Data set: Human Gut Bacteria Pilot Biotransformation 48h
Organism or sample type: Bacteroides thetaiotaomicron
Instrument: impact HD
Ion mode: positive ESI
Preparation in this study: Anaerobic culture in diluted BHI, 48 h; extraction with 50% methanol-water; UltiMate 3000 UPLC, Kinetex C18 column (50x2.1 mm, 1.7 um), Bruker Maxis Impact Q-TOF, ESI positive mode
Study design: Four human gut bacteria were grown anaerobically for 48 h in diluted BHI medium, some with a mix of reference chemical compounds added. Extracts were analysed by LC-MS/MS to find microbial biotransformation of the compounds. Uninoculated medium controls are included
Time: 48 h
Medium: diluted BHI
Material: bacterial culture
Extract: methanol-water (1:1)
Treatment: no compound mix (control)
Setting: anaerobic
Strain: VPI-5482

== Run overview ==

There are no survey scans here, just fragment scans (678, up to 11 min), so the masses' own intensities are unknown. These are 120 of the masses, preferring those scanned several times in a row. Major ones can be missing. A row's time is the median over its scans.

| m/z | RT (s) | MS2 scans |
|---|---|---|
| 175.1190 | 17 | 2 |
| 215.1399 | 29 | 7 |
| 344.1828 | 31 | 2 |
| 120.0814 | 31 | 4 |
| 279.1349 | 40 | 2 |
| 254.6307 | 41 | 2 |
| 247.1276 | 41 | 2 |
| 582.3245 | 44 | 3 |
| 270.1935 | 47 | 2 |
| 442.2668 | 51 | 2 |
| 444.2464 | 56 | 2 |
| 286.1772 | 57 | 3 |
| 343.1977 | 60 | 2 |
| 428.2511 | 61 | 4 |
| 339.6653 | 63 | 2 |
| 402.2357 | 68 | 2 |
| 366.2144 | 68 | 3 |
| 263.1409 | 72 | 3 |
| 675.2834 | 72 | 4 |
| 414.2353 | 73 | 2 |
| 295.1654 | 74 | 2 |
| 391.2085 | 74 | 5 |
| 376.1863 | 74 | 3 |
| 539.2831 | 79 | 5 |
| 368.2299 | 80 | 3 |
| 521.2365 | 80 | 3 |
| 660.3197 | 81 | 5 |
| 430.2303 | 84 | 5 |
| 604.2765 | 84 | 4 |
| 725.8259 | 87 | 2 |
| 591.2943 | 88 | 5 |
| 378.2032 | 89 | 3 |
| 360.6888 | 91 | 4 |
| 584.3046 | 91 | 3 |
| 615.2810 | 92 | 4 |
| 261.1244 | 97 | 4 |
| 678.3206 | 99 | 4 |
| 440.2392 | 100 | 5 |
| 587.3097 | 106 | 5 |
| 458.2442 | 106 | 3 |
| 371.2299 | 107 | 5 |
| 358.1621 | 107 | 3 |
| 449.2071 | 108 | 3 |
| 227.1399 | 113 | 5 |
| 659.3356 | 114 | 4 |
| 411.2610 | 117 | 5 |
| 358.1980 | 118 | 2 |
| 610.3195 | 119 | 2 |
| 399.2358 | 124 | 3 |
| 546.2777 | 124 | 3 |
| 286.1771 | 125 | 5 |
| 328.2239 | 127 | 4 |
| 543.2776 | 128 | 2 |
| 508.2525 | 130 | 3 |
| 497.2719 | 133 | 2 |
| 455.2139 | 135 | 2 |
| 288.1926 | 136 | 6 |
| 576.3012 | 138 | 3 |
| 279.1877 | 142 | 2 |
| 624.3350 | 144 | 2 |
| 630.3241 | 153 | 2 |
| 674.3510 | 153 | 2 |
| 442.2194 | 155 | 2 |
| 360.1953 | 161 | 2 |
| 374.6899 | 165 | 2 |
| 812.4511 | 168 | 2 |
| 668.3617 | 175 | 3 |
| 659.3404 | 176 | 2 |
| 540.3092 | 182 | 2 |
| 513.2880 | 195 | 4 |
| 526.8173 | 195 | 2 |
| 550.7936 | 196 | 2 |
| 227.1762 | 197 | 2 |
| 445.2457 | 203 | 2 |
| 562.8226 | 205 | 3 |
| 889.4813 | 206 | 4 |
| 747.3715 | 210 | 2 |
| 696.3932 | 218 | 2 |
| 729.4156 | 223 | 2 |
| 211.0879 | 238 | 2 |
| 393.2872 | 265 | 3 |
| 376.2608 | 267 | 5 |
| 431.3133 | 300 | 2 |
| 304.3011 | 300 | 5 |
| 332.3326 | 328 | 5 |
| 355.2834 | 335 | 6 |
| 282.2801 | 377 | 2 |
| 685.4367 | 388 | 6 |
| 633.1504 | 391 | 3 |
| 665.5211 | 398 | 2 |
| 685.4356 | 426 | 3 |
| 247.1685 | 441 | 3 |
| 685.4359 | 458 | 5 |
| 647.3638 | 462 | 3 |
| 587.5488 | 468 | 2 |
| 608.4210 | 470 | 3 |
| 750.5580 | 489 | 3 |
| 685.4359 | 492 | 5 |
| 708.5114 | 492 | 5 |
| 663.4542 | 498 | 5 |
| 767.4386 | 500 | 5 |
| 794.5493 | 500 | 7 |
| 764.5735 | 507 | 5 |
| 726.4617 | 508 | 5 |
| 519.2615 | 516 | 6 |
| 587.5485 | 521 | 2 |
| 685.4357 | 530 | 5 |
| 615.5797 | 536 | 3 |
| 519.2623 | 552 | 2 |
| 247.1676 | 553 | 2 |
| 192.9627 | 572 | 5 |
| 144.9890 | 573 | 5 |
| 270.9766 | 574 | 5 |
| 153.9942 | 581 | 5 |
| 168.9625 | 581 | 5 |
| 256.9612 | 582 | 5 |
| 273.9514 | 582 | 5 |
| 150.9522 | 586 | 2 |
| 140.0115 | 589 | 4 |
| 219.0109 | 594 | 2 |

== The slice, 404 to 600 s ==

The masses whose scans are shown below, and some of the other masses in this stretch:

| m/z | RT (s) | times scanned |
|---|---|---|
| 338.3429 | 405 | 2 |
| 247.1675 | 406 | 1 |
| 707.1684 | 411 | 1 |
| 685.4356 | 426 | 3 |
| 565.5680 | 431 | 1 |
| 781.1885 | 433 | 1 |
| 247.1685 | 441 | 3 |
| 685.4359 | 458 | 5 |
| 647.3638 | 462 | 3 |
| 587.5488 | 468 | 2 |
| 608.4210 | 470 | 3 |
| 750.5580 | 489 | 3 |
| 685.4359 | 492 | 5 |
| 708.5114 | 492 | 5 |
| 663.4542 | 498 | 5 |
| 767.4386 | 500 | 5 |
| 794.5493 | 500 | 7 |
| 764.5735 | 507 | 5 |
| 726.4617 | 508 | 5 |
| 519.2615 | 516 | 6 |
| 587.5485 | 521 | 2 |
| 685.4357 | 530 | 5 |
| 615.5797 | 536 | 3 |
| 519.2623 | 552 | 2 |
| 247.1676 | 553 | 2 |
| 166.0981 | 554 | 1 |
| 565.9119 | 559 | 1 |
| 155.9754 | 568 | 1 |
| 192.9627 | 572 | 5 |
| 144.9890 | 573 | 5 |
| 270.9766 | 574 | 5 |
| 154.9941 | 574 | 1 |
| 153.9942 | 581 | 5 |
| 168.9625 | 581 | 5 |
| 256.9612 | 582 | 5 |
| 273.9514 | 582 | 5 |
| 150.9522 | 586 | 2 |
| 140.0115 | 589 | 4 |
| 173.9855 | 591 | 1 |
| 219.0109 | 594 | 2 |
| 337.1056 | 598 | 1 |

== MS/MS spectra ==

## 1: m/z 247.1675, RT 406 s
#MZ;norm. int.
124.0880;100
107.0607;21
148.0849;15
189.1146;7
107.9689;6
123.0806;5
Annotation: Best ion formula, uncertain: C12H19N6+. Confidence 0.74.
Fragment ions: 107.0607 C6H7N2+ | 124.0880 C6H10N3+ | 189.1146 C10H13N4+

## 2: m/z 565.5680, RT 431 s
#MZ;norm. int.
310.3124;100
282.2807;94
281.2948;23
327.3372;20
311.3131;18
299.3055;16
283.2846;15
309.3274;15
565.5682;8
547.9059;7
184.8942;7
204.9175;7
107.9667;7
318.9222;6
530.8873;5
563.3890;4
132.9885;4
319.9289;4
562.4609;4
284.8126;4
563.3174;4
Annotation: Best ion formula, uncertain: C36H73N2O2+. The call may need more than this one scan. Confidence 0.83.
Fragment ions: 282.2807 C18H36NO+ | 309.3274 C20H41N2+ | 310.3124 C20H40NO+ | 565.5682 C36H73N2O2+ precursor
Candidates for C36H72N2O2 [M+H]+, with the chance of each: N-[2-(hexadecanoylamino)ethyl]octadecanamide, CCCCCCCCCCCCCCCCCC(=O)NCCNC(=O)CCCCCCCCCCCCCCC: 0.11 | CCCCCCCCCCCCCCCC(=O)NCCN(CC)C(=O)CCCCCCCCCCCCCCC (in silico): 0.05 | something else: 0.84

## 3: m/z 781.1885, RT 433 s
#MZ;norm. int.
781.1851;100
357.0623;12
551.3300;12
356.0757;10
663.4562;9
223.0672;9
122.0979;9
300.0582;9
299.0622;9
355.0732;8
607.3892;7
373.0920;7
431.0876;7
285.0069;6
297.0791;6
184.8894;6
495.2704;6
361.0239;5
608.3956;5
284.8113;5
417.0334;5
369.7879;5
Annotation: Reads as siloxane background ion. This scan alone may not settle the call. Confidence 0.93.

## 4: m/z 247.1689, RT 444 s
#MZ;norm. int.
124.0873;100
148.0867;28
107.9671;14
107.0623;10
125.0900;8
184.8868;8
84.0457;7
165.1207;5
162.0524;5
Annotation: The ion at 124.0873 would be the monomer if this is a proton-bound dimer. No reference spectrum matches. No formula scored well. Fragments with one fitting formula: 124.0873 C6H10N3+.

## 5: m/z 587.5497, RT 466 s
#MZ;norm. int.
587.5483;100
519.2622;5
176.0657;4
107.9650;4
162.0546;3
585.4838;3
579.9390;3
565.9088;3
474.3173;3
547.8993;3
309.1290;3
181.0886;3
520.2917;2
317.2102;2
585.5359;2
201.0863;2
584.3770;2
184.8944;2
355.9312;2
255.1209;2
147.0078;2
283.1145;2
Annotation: Reads as inorganic or metal-containing ion. This scan alone may not settle the call. Confidence 0.78.

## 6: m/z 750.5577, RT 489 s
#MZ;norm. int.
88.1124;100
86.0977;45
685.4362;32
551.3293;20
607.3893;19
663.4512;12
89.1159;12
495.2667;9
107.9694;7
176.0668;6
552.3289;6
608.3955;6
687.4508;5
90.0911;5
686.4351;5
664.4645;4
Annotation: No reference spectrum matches. No formula scored well. Fragments with one fitting formula: 88.1124 C5H14N+, 86.0977 C5H12N+.

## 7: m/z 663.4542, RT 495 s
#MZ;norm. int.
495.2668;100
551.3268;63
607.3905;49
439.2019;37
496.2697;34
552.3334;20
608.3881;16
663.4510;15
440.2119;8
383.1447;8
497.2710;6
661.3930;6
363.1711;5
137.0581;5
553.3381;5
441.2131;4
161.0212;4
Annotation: Composition C42H64O4P+; not identified further. This scan alone may not settle the call.

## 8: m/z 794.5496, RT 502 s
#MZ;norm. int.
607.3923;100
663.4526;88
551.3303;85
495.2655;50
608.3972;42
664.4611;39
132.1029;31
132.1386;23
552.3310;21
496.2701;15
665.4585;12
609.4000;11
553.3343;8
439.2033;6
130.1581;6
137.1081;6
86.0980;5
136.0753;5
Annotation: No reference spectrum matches. No formula scored well. Fragments with one fitting formula: 137.1081 C8H13N2+, 132.1386 C7H18NO+, 132.1029 C6H14NO2+.

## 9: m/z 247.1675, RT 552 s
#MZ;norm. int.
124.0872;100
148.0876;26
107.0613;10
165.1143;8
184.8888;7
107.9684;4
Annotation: Best ion formula, uncertain: C12H19N6+. Confidence 0.74.
Fragment ions: 107.0613 C6H7N2+ | 124.0872 C6H10N3+ | 148.0876 C8H10N3+ | 165.1143 C8H13N4+

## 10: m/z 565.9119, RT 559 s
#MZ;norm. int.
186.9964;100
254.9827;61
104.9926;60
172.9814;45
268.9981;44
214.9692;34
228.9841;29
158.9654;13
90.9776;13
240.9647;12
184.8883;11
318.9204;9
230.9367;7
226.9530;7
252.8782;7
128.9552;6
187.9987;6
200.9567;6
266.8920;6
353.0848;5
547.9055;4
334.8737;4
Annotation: Reads as inorganic or metal-containing ion. Confidence 0.80.

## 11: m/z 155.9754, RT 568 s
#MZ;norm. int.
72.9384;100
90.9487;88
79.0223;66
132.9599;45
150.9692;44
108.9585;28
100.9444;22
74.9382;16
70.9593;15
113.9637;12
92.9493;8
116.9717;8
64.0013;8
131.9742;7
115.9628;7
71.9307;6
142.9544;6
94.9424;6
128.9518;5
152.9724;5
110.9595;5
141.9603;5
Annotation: Reads as inorganic or metal-containing ion. Confidence 0.80.

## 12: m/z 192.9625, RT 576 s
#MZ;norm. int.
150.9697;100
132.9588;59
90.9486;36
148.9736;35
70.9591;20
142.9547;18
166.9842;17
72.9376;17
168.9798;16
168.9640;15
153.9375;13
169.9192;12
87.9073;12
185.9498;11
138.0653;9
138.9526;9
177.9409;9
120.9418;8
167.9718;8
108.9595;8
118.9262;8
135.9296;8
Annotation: Reads as inorganic or metal-containing ion. Confidence 0.80.

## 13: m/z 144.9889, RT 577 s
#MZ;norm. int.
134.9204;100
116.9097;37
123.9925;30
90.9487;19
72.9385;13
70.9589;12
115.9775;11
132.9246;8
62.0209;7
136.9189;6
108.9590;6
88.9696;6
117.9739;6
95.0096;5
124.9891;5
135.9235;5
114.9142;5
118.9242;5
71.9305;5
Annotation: Reads as inorganic or metal-containing ion. Confidence 0.80.

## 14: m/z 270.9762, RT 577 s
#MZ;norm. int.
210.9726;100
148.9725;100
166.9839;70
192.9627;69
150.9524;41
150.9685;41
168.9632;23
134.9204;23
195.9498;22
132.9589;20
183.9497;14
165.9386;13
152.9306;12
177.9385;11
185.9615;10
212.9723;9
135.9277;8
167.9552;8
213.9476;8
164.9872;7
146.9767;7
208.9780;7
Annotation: Reads as inorganic or metal-containing ion. Confidence 0.80.

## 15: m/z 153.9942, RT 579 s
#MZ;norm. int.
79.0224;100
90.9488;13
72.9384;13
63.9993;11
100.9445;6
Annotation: Reads as inorganic or metal-containing ion. Confidence 0.80.

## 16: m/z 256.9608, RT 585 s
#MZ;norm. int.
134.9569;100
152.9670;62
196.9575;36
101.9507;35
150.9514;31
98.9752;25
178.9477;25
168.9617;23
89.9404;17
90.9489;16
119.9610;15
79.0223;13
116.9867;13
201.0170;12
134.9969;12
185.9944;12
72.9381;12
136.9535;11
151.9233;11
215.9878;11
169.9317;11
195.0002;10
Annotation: Reads as inorganic or metal-containing ion. Confidence 0.80.

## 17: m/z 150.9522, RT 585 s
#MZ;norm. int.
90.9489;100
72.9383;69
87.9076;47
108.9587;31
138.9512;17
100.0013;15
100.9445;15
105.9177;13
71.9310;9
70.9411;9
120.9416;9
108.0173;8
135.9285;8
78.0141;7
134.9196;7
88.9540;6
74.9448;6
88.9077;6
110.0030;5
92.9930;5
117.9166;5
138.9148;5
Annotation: Reads as inorganic or metal-containing ion. Confidence 0.80.

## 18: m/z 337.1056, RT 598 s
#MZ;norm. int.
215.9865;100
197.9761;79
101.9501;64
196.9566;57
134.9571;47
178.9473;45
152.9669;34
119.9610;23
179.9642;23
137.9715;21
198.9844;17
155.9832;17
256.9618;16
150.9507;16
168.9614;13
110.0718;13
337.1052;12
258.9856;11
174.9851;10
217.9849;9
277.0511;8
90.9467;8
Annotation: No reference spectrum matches. No formula scored well. Fragments with one fitting formula: 110.0718 C5H8N3+.

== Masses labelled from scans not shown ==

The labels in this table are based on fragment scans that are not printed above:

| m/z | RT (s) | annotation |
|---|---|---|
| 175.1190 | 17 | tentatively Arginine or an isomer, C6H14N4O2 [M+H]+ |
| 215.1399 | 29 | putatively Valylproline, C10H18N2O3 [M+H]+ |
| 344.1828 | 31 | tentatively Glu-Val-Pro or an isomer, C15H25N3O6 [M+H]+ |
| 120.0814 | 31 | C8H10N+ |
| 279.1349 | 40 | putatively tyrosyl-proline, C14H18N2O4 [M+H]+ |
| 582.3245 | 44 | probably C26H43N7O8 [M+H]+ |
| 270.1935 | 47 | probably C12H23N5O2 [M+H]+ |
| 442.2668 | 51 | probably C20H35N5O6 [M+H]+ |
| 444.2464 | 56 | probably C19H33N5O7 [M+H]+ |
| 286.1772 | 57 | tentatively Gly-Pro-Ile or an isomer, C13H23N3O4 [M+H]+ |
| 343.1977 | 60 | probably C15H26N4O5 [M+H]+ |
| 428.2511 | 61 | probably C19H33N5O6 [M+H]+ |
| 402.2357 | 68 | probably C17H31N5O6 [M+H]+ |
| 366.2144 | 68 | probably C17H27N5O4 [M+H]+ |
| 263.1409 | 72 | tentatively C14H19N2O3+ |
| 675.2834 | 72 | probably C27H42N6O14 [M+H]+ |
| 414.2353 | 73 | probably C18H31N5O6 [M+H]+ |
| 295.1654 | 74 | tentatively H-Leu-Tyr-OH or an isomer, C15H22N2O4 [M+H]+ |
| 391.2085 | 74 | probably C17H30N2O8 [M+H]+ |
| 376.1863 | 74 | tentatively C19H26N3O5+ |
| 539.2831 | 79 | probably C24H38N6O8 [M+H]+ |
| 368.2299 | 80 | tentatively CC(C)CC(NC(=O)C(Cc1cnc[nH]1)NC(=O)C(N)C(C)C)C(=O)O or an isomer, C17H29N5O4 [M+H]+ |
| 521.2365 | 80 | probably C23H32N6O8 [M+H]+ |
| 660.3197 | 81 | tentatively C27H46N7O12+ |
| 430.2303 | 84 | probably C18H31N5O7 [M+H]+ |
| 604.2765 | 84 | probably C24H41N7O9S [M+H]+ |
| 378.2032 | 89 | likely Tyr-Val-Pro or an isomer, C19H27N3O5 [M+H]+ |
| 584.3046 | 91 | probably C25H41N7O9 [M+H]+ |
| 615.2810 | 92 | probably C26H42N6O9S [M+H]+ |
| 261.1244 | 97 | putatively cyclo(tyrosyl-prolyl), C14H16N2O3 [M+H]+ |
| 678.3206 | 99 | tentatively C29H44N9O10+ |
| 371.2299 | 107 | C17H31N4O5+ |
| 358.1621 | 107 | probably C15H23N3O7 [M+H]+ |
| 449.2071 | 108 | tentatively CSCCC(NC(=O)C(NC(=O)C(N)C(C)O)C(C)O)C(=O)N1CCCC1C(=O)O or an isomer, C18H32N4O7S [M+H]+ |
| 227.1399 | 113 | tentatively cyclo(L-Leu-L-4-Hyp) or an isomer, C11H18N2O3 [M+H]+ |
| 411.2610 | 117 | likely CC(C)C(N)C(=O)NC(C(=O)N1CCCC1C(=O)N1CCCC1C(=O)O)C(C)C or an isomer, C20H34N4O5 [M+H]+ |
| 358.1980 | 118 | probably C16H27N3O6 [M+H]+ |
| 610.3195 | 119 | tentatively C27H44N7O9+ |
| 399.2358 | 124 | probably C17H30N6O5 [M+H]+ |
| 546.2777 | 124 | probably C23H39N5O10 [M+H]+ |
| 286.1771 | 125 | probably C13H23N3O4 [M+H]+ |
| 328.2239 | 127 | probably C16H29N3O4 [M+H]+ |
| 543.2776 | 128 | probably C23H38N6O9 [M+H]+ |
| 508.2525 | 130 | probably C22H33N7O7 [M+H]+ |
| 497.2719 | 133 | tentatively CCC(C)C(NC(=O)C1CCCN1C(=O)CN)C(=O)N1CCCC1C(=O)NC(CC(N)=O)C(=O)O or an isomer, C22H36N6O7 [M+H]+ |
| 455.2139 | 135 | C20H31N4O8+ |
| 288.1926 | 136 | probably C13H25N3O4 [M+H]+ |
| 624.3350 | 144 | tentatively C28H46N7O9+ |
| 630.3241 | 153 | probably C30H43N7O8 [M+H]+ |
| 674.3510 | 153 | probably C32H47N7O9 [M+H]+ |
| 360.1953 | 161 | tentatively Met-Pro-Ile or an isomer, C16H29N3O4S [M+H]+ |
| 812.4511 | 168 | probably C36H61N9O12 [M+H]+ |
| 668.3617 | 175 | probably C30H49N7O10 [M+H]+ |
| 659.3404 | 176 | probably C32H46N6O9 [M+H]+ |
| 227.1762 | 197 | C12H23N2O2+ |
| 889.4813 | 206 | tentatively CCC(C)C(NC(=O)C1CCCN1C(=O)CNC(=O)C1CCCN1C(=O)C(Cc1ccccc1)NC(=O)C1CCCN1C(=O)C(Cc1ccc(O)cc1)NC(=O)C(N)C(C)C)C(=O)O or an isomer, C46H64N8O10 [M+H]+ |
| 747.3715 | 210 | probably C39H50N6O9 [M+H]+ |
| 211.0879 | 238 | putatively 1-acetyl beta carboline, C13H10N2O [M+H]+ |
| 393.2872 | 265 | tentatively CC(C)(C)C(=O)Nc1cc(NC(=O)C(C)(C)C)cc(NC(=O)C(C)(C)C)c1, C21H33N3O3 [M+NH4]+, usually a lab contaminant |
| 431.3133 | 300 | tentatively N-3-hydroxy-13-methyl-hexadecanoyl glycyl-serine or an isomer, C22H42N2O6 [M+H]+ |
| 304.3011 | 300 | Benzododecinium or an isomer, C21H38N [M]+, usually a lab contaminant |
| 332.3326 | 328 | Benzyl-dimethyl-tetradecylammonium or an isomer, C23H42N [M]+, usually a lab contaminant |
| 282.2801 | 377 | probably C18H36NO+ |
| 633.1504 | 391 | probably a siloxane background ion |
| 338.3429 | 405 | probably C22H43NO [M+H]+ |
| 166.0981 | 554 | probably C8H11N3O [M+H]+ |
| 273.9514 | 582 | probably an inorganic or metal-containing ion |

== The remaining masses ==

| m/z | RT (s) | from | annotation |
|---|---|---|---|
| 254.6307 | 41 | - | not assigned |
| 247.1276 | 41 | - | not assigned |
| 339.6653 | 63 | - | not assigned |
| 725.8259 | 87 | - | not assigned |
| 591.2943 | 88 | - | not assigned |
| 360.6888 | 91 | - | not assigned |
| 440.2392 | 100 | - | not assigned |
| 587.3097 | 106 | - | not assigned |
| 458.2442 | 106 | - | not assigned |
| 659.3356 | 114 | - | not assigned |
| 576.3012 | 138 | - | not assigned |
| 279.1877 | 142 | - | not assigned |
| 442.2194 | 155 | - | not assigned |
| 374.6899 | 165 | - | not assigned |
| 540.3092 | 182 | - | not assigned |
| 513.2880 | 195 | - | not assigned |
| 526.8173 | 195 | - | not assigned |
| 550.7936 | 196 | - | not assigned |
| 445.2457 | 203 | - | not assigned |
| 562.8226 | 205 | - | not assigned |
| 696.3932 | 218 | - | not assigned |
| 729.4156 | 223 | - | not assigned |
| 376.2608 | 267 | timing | probably [M+H]+ of the molecule that gives 393.2872 (C21H33N3O3), usually a lab contaminant |
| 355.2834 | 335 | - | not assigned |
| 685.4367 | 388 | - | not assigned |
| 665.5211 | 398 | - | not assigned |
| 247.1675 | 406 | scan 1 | tentatively C12H19N6+ |
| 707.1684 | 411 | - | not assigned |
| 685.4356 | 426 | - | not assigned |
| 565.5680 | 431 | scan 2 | tentatively C36H73N2O2+ |
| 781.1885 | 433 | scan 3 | probably a siloxane background ion |
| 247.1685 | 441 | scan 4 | not assigned |
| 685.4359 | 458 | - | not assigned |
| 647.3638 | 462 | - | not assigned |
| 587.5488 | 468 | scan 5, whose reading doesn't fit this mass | not assigned |
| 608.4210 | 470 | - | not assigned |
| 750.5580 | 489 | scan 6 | not assigned |
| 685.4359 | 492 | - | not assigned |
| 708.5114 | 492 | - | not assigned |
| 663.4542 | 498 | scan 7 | probably C42H64O4P+ |
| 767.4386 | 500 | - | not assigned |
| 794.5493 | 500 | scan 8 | not assigned |
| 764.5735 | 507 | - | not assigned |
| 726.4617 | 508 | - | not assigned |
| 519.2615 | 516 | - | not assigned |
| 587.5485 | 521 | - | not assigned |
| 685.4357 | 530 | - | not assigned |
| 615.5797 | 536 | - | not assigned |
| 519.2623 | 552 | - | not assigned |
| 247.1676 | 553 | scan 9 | tentatively C12H19N6+ |
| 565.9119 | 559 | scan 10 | probably an inorganic or metal-containing ion |
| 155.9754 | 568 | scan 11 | probably an inorganic or metal-containing ion |
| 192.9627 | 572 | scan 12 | probably an inorganic or metal-containing ion |
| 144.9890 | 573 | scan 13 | probably an inorganic or metal-containing ion |
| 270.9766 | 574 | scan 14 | probably an inorganic or metal-containing ion |
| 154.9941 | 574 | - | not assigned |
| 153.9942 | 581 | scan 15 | probably an inorganic or metal-containing ion |
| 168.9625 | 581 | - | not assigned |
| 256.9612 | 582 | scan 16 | probably an inorganic or metal-containing ion |
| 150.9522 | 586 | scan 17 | probably an inorganic or metal-containing ion |
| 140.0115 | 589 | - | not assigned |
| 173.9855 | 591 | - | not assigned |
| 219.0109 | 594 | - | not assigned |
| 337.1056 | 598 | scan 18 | not assigned |

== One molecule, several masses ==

- At 265 s, 2 masses probably come from one molecule, tentatively CC(C)(C)C(=O)Nc1cc(NC(=O)C(C)(C)C)cc(NC(=O)C(C)(C)C)c1 (C21H33N3O3), usually a lab contaminant: 393.2872 [M+NH4]+ and 376.2608 [M+H]+.